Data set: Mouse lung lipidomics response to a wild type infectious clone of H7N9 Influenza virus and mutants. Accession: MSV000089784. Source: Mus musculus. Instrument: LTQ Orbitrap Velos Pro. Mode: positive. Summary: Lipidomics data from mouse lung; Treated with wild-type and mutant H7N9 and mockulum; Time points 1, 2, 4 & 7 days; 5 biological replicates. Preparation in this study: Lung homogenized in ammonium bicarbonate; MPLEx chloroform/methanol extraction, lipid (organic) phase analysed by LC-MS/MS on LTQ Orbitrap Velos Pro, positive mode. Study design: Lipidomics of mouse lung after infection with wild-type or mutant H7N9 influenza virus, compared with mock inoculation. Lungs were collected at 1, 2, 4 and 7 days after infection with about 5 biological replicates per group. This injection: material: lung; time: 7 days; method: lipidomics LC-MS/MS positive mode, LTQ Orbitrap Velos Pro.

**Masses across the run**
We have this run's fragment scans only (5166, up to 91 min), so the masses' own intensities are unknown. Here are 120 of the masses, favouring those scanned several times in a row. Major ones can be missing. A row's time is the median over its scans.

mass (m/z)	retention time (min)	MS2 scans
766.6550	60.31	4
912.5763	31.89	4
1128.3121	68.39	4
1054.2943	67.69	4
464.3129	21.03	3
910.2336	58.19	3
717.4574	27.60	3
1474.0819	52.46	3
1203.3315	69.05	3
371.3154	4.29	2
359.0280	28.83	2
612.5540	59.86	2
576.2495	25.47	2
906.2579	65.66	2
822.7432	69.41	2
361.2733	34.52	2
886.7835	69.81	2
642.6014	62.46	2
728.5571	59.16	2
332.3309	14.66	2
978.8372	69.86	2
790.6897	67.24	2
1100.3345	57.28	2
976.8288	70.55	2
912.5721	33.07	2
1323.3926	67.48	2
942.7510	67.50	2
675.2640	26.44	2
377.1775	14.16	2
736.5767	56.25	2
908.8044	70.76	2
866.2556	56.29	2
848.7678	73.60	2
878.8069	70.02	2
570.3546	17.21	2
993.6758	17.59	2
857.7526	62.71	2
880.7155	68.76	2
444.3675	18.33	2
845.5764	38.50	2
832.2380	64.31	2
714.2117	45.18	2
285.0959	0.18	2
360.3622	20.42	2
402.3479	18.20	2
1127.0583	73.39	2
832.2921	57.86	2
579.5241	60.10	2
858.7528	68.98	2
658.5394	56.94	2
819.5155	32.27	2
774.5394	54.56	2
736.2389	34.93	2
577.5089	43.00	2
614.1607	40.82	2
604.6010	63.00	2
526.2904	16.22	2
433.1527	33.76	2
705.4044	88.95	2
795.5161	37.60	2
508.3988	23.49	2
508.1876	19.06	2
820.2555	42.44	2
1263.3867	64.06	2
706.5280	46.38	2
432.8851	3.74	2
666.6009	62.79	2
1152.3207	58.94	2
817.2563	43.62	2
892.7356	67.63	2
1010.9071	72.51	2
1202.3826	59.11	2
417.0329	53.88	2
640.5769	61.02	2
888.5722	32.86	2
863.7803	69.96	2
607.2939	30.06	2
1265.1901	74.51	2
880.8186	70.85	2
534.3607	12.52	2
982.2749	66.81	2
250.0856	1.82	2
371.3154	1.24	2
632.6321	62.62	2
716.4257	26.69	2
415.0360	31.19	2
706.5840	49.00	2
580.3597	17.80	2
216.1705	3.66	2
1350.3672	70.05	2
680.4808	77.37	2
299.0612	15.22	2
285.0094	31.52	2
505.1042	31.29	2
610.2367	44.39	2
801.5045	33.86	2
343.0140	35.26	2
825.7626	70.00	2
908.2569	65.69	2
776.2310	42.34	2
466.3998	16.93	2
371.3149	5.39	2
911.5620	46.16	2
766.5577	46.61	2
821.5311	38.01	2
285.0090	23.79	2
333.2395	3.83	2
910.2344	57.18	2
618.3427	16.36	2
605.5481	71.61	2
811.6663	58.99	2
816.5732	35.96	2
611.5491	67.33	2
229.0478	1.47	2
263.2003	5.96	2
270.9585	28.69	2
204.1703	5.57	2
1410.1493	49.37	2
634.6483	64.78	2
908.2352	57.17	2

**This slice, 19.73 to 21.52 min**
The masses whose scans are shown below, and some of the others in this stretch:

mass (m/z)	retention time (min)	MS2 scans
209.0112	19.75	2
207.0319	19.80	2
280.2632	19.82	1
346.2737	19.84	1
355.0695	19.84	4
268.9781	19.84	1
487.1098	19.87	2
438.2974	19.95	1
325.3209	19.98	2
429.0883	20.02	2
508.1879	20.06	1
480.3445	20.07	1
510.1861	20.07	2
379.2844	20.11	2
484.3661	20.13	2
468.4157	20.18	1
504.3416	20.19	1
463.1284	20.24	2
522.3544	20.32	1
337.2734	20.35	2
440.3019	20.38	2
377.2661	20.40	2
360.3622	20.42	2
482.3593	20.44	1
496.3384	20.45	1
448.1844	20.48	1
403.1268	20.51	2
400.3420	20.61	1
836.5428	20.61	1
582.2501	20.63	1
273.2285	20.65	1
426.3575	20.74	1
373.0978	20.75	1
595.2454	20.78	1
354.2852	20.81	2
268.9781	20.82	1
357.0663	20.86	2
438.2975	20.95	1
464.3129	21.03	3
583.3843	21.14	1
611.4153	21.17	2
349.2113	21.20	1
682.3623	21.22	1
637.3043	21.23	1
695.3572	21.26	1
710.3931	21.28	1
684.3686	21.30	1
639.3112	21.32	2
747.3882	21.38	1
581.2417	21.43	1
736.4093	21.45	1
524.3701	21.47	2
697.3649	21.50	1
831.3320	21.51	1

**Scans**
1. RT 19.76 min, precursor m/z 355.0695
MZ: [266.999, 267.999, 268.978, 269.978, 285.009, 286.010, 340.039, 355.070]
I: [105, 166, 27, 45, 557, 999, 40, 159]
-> Likely siloxane background ion. A better scan would help confirm this.

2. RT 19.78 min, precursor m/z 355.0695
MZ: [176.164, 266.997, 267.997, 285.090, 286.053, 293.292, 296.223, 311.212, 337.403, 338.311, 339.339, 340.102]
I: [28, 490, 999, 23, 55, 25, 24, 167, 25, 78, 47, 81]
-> Likely siloxane background ion. A better scan would help confirm this.

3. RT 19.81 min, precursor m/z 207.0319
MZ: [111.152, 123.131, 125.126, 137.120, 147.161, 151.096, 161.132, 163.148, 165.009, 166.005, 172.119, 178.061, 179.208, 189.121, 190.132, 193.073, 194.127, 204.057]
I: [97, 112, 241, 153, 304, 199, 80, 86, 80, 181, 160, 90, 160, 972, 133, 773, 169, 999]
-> Formula: undetermined. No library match.

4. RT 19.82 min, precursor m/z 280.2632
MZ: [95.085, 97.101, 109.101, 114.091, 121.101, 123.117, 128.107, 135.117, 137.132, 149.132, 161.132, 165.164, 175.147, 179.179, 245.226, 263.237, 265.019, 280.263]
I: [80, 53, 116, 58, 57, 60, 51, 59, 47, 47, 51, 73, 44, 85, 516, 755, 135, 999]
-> The ion is C18H34NO+.
Assigned peaks:
- 95.085 C7H11+
- 97.101 C7H13+
- 109.101 C8H13+
- 114.091 C6H12NO+
- 121.101 C9H13+
- 123.117 C9H15+
- 128.107 C7H14NO+
- 135.117 C10H15+
- 137.132 C10H17+
- 149.132 C11H17+
- 165.164 C12H21+
- 179.179 C13H23+
- 245.226 C18H29+ (H2O + NH3 lost)
- 263.237 C18H31O+ (NH3 lost)
- 280.263 C18H34NO+ (precursor)

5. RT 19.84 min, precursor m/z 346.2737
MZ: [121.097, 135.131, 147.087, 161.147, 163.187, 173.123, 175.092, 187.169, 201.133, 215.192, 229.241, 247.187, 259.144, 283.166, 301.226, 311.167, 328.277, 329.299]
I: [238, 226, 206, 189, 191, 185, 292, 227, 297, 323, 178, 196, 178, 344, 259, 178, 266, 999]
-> Best ion formula, uncertain: C22H36NO2+. Much of the strong signal is not assigned to this ion.

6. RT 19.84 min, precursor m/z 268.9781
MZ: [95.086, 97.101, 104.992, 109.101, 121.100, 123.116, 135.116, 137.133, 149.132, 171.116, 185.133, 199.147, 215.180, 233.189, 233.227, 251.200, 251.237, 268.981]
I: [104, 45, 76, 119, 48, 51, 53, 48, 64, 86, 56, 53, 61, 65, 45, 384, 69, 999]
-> Formula: undetermined. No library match.

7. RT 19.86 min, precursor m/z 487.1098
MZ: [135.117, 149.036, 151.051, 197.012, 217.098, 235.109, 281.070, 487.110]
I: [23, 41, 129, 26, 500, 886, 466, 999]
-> Formula candidates: C24H20N2NaO8+, score 0.32; C21H24KN2O9+, score 0.15. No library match.

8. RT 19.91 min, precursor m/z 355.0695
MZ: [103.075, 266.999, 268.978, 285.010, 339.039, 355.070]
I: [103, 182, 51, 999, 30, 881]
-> Likely siloxane background ion.

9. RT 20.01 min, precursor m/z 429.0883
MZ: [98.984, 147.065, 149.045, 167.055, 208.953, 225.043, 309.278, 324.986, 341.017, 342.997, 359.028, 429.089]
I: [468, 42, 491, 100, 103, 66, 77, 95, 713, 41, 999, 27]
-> Likely siloxane background ion.

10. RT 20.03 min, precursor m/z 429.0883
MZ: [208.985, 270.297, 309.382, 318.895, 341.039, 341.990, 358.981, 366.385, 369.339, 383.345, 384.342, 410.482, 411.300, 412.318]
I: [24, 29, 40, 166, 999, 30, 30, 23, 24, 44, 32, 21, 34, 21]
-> Likely siloxane background ion. A better scan would help confirm this.

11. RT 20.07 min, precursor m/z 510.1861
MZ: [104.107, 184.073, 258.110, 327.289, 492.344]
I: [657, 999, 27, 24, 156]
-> Small ions: 104.107 C5H14NO+. Often a marker: 104.107 (choline); isomers are possible. Formula candidates: C26H28N3O8+, score 0.09. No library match.

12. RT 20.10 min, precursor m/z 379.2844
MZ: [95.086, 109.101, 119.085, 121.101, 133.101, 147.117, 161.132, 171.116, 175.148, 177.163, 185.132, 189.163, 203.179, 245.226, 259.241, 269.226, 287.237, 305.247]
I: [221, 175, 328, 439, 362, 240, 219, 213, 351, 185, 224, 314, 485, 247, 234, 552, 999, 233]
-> C23H39O4+; most likely C23H38O4 as [M+H]+. No structure assigned. Class: Glycerolipids.
Assigned peaks:
- 95.086 C7H11+
- 109.101 C8H13+
- 119.085 C9H11+
- 121.101 C9H13+
- 133.101 C10H13+
- 147.117 C11H15+
- 161.132 C12H17+
- 171.116 C13H15+
- 175.148 C13H19+
- 177.163 C13H21+
- 185.132 C14H17+
- 189.163 C14H21+
- 203.179 C15H23+
- 245.226 C18H29+
- 259.241 C19H31+
- 269.226 C20H29+
- 287.237 C20H31O+ (C3H8O3 lost)
- 305.247 C20H33O2+ (C3H6O2 lost)

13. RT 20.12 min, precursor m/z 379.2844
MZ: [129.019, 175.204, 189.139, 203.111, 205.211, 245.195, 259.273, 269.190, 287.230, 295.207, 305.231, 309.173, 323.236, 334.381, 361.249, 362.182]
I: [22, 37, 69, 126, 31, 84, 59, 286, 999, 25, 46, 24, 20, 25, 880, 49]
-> The ion is C23H39O4+. A better scan would help confirm this. Much of the strong signal is not assigned to this ion.

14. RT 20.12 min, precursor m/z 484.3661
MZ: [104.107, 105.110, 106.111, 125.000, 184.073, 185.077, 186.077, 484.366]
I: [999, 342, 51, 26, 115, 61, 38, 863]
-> Best ion formula, uncertain: C24H53NO6P+. What was isolated is the M+2 isotope of that ion.

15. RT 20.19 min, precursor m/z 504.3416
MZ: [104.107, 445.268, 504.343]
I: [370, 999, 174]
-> A weak lead: LPC O-16:0, C24H52NO6P, [M+Na]+.
Assigned peaks:
- 104.107 C5H14NO+
- 445.268 C21H43NaO6P+ (C3H9N lost)
- 504.343 C24H52NNaO6P+ (precursor)

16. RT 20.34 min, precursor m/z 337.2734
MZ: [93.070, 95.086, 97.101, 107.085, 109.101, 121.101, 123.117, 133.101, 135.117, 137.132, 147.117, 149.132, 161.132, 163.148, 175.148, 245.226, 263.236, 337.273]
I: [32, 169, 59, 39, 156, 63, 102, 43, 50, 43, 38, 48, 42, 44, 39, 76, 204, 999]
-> Probably MG 18:2, C21H38O4, as [M+H-H2O]+.
Assigned peaks:
- 93.070 C7H9+
- 95.086 C7H11+
- 97.101 C7H13+
- 107.085 C8H11+
- 109.101 C8H13+
- 121.101 C9H13+
- 123.117 C9H15+
- 133.101 C10H13+
- 135.117 C10H15+
- 137.132 C10H17+
- 147.117 C11H15+
- 149.132 C11H17+
- 161.132 C12H17+
- 163.148 C12H19+
- 175.148 C13H19+
- 245.226 C18H29+ (C3H8O3 lost)
- 263.236 C18H31O+ (C3H6O2 lost)
- 337.273 C21H37O3+ (precursor)

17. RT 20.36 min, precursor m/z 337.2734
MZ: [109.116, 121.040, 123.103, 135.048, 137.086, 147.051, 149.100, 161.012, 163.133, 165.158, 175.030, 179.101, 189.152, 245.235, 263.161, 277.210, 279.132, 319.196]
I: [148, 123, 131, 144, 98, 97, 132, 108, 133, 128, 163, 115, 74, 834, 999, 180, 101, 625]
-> The ion is C21H37O3+. A better scan would help confirm this. Much of the strong signal is not assigned to this ion.

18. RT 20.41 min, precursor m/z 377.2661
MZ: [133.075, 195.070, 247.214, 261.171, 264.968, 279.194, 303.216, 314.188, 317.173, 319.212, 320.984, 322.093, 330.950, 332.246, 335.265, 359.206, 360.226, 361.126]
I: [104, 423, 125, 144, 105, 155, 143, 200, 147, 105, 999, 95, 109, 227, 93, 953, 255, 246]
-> Neutral losses: CH3NO to 332.246. Small ions: 133.075 C8H9N2+. Formula: undetermined. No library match.

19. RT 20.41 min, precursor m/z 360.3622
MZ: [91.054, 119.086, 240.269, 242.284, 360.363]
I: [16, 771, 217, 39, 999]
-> The ion is C25H46N+.
Assigned peaks:
- 119.086 C9H11+
- 240.269 C16H34N+
- 242.284 C16H36N+
- 360.363 C25H46N+ (precursor)

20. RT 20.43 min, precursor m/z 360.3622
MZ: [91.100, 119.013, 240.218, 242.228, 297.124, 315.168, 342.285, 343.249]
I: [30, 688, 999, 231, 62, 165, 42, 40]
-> The ion is C25H46N+. A better scan would help confirm this. Much of the strong signal is not assigned to this ion.

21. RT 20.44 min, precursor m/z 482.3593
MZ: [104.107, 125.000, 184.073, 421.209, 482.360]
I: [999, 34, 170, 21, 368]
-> Probably LPC O-16:0, C24H52NO6P, as [M+H]+.
Assigned peaks:
- 104.107 C5H14NO+
- 184.073 C5H15NO4P+
- 482.360 C24H53NO6P+ (precursor)

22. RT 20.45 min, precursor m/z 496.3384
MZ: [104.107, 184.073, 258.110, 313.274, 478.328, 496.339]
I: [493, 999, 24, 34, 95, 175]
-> LPC 16:0, C24H50NO7P, [M+H]+; lysophosphatidylcholine by its class-specific fragments. Branching and the place of the chain on the backbone are not determined.
Assigned peaks:
- 104.107 C5H14NO+
- 184.073 C5H15NO4P+
- 478.328 C24H49NO6P+ (H2O lost)
- 496.339 C24H51NO7P+ (precursor)

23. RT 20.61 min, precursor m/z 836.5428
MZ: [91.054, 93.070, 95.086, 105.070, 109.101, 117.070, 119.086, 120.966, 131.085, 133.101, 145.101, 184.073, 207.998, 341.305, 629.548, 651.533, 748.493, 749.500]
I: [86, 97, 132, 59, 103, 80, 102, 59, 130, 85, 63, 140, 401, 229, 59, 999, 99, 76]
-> [M+H]+ of PS 40:6, C46H78NO10P (rule-based lipid annotation).
Assigned peaks:
- 91.054 C7H7+
- 93.070 C7H9+
- 95.086 C7H11+
- 105.070 C8H9+
- 109.101 C8H13+
- 117.070 C9H9+
- 119.086 C9H11+
- 131.085 C10H11+
- 133.101 C10H13+
- 145.101 C11H13+
- 341.305 C21H41O3+
- 629.548 C41H73O4+
- 748.493 C42H71NO8P+ (C4H8O2 lost)

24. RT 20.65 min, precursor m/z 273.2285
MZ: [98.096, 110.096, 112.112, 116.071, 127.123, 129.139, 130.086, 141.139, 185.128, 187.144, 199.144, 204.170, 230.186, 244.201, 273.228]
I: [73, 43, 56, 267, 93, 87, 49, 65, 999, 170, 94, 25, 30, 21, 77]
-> C13H29N4O2+; most likely C13H28N4O2 as [M+H]+. No structure assigned.
Assigned peaks:
- 98.096 C6H12N+
- 110.096 C7H12N+
- 112.112 C7H14N+
- 116.071 C5H10NO2+
- 127.123 C7H15N2+
- 129.139 C7H17N2+
- 130.086 C6H12NO2+
- 141.139 C8H17N2+
- 185.128 C9H17N2O2+ (C4H12N2 lost)
- 187.144 C9H19N2O2+ (C4H10N2 lost)
- 199.144 C10H19N2O2+ (C3H10N2 lost)
- 273.228 C13H29N4O2+ (precursor)

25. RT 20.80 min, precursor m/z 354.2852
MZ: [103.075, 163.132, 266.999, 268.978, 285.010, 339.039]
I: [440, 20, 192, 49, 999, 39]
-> Likely siloxane background ion.

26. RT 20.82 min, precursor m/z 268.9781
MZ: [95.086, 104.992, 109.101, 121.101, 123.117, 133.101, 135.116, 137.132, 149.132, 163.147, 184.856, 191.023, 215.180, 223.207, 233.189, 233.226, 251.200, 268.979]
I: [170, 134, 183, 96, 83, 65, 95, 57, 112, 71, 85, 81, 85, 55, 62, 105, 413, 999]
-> Formula: undetermined. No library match.

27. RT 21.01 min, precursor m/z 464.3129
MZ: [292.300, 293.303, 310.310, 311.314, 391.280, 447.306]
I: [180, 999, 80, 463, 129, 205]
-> The ion is C23H47NO6P+.

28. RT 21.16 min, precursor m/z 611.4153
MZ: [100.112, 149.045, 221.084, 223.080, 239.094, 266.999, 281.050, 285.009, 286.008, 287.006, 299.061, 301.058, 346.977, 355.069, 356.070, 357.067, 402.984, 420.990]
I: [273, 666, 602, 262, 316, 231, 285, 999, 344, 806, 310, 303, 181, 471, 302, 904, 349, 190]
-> Small ions: 149.045 C5H9O5+, 100.112 C6H14N+. Formula: undetermined. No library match.

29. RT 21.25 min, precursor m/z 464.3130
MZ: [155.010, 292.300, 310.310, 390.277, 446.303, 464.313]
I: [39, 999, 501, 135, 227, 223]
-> Lipid LPE O-18:2 (C23H46NO6P, [M+H]+); chains and positions are not fixed.
Assigned peaks:
- 292.300 C20H38N+
- 310.310 C20H40NO+
- 390.277 C20H41NO4P+ (C3H6O2 lost)
- 446.303 C23H45NO5P+ (H2O lost)
- 464.313 C23H47NO6P+ (precursor)

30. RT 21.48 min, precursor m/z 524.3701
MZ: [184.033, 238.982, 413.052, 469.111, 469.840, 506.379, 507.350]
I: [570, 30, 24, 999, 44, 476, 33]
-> Best ion formula, uncertain: C26H55NO7P+. Much of the strong signal is not assigned to this ion.

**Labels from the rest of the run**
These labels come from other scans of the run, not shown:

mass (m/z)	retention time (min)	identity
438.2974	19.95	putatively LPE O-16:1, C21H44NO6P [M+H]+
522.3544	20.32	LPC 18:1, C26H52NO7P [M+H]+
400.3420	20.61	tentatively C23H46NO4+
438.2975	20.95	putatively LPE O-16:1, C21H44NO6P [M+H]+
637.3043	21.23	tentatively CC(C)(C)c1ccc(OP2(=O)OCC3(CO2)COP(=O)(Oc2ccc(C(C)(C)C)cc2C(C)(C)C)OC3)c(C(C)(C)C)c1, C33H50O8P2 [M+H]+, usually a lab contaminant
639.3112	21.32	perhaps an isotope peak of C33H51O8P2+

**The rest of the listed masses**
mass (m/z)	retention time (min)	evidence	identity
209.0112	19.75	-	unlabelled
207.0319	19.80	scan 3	unlabelled
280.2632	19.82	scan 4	C18H34NO+
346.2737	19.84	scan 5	tentatively C22H36NO2+ (the spectrum may be mixed)
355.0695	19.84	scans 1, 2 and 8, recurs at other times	probably a siloxane background ion (perhaps background, or a peak's tail)
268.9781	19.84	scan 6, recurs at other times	unlabelled (perhaps background, or a peak's tail)
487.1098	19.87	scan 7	unlabelled
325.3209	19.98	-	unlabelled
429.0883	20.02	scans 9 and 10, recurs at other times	probably a siloxane background ion (perhaps background, or a peak's tail)
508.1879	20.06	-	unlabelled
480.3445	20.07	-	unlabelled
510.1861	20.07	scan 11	unlabelled
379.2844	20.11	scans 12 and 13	probably C23H38O4 [M+H]+
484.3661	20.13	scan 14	perhaps an isotope peak of C24H53NO6P+
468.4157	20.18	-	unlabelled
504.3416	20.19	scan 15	tentatively LPC O-16:0, C24H52NO6P [M+Na]+
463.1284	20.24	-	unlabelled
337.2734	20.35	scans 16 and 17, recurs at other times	likely MG 18:2, C21H38O4 [M+H-H2O]+ (perhaps background, or a peak's tail)
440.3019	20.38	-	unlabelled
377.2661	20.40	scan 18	unlabelled
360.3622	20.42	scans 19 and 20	C25H46N+
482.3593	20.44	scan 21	likely LPC O-16:0, C24H52NO6P [M+H]+
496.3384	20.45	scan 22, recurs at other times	LPC 16:0, C24H50NO7P [M+H]+ (perhaps background, or a peak's tail)
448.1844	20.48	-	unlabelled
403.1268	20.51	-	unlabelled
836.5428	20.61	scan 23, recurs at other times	PS 40:6, C46H78NO10P [M+H]+ (perhaps background, or a peak's tail)
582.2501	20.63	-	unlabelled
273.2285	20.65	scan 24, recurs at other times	probably C13H28N4O2 [M+H]+ (perhaps background, or a peak's tail)
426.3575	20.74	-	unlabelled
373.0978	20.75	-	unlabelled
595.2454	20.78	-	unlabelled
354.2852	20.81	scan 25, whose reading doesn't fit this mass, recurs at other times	unlabelled (perhaps background, or a peak's tail)
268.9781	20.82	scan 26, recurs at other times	unlabelled (perhaps background, or a peak's tail)
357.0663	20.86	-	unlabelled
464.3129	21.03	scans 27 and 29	LPE O-18:2, C23H46NO6P [M+H]+
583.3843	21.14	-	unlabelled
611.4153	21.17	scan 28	unlabelled
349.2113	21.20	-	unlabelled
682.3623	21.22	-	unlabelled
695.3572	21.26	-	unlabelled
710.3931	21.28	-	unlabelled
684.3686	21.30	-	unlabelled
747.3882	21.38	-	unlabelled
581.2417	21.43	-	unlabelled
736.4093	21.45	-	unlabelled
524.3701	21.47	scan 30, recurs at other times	tentatively C26H55NO7P+ (the spectrum may be mixed) (perhaps background, or a peak's tail)
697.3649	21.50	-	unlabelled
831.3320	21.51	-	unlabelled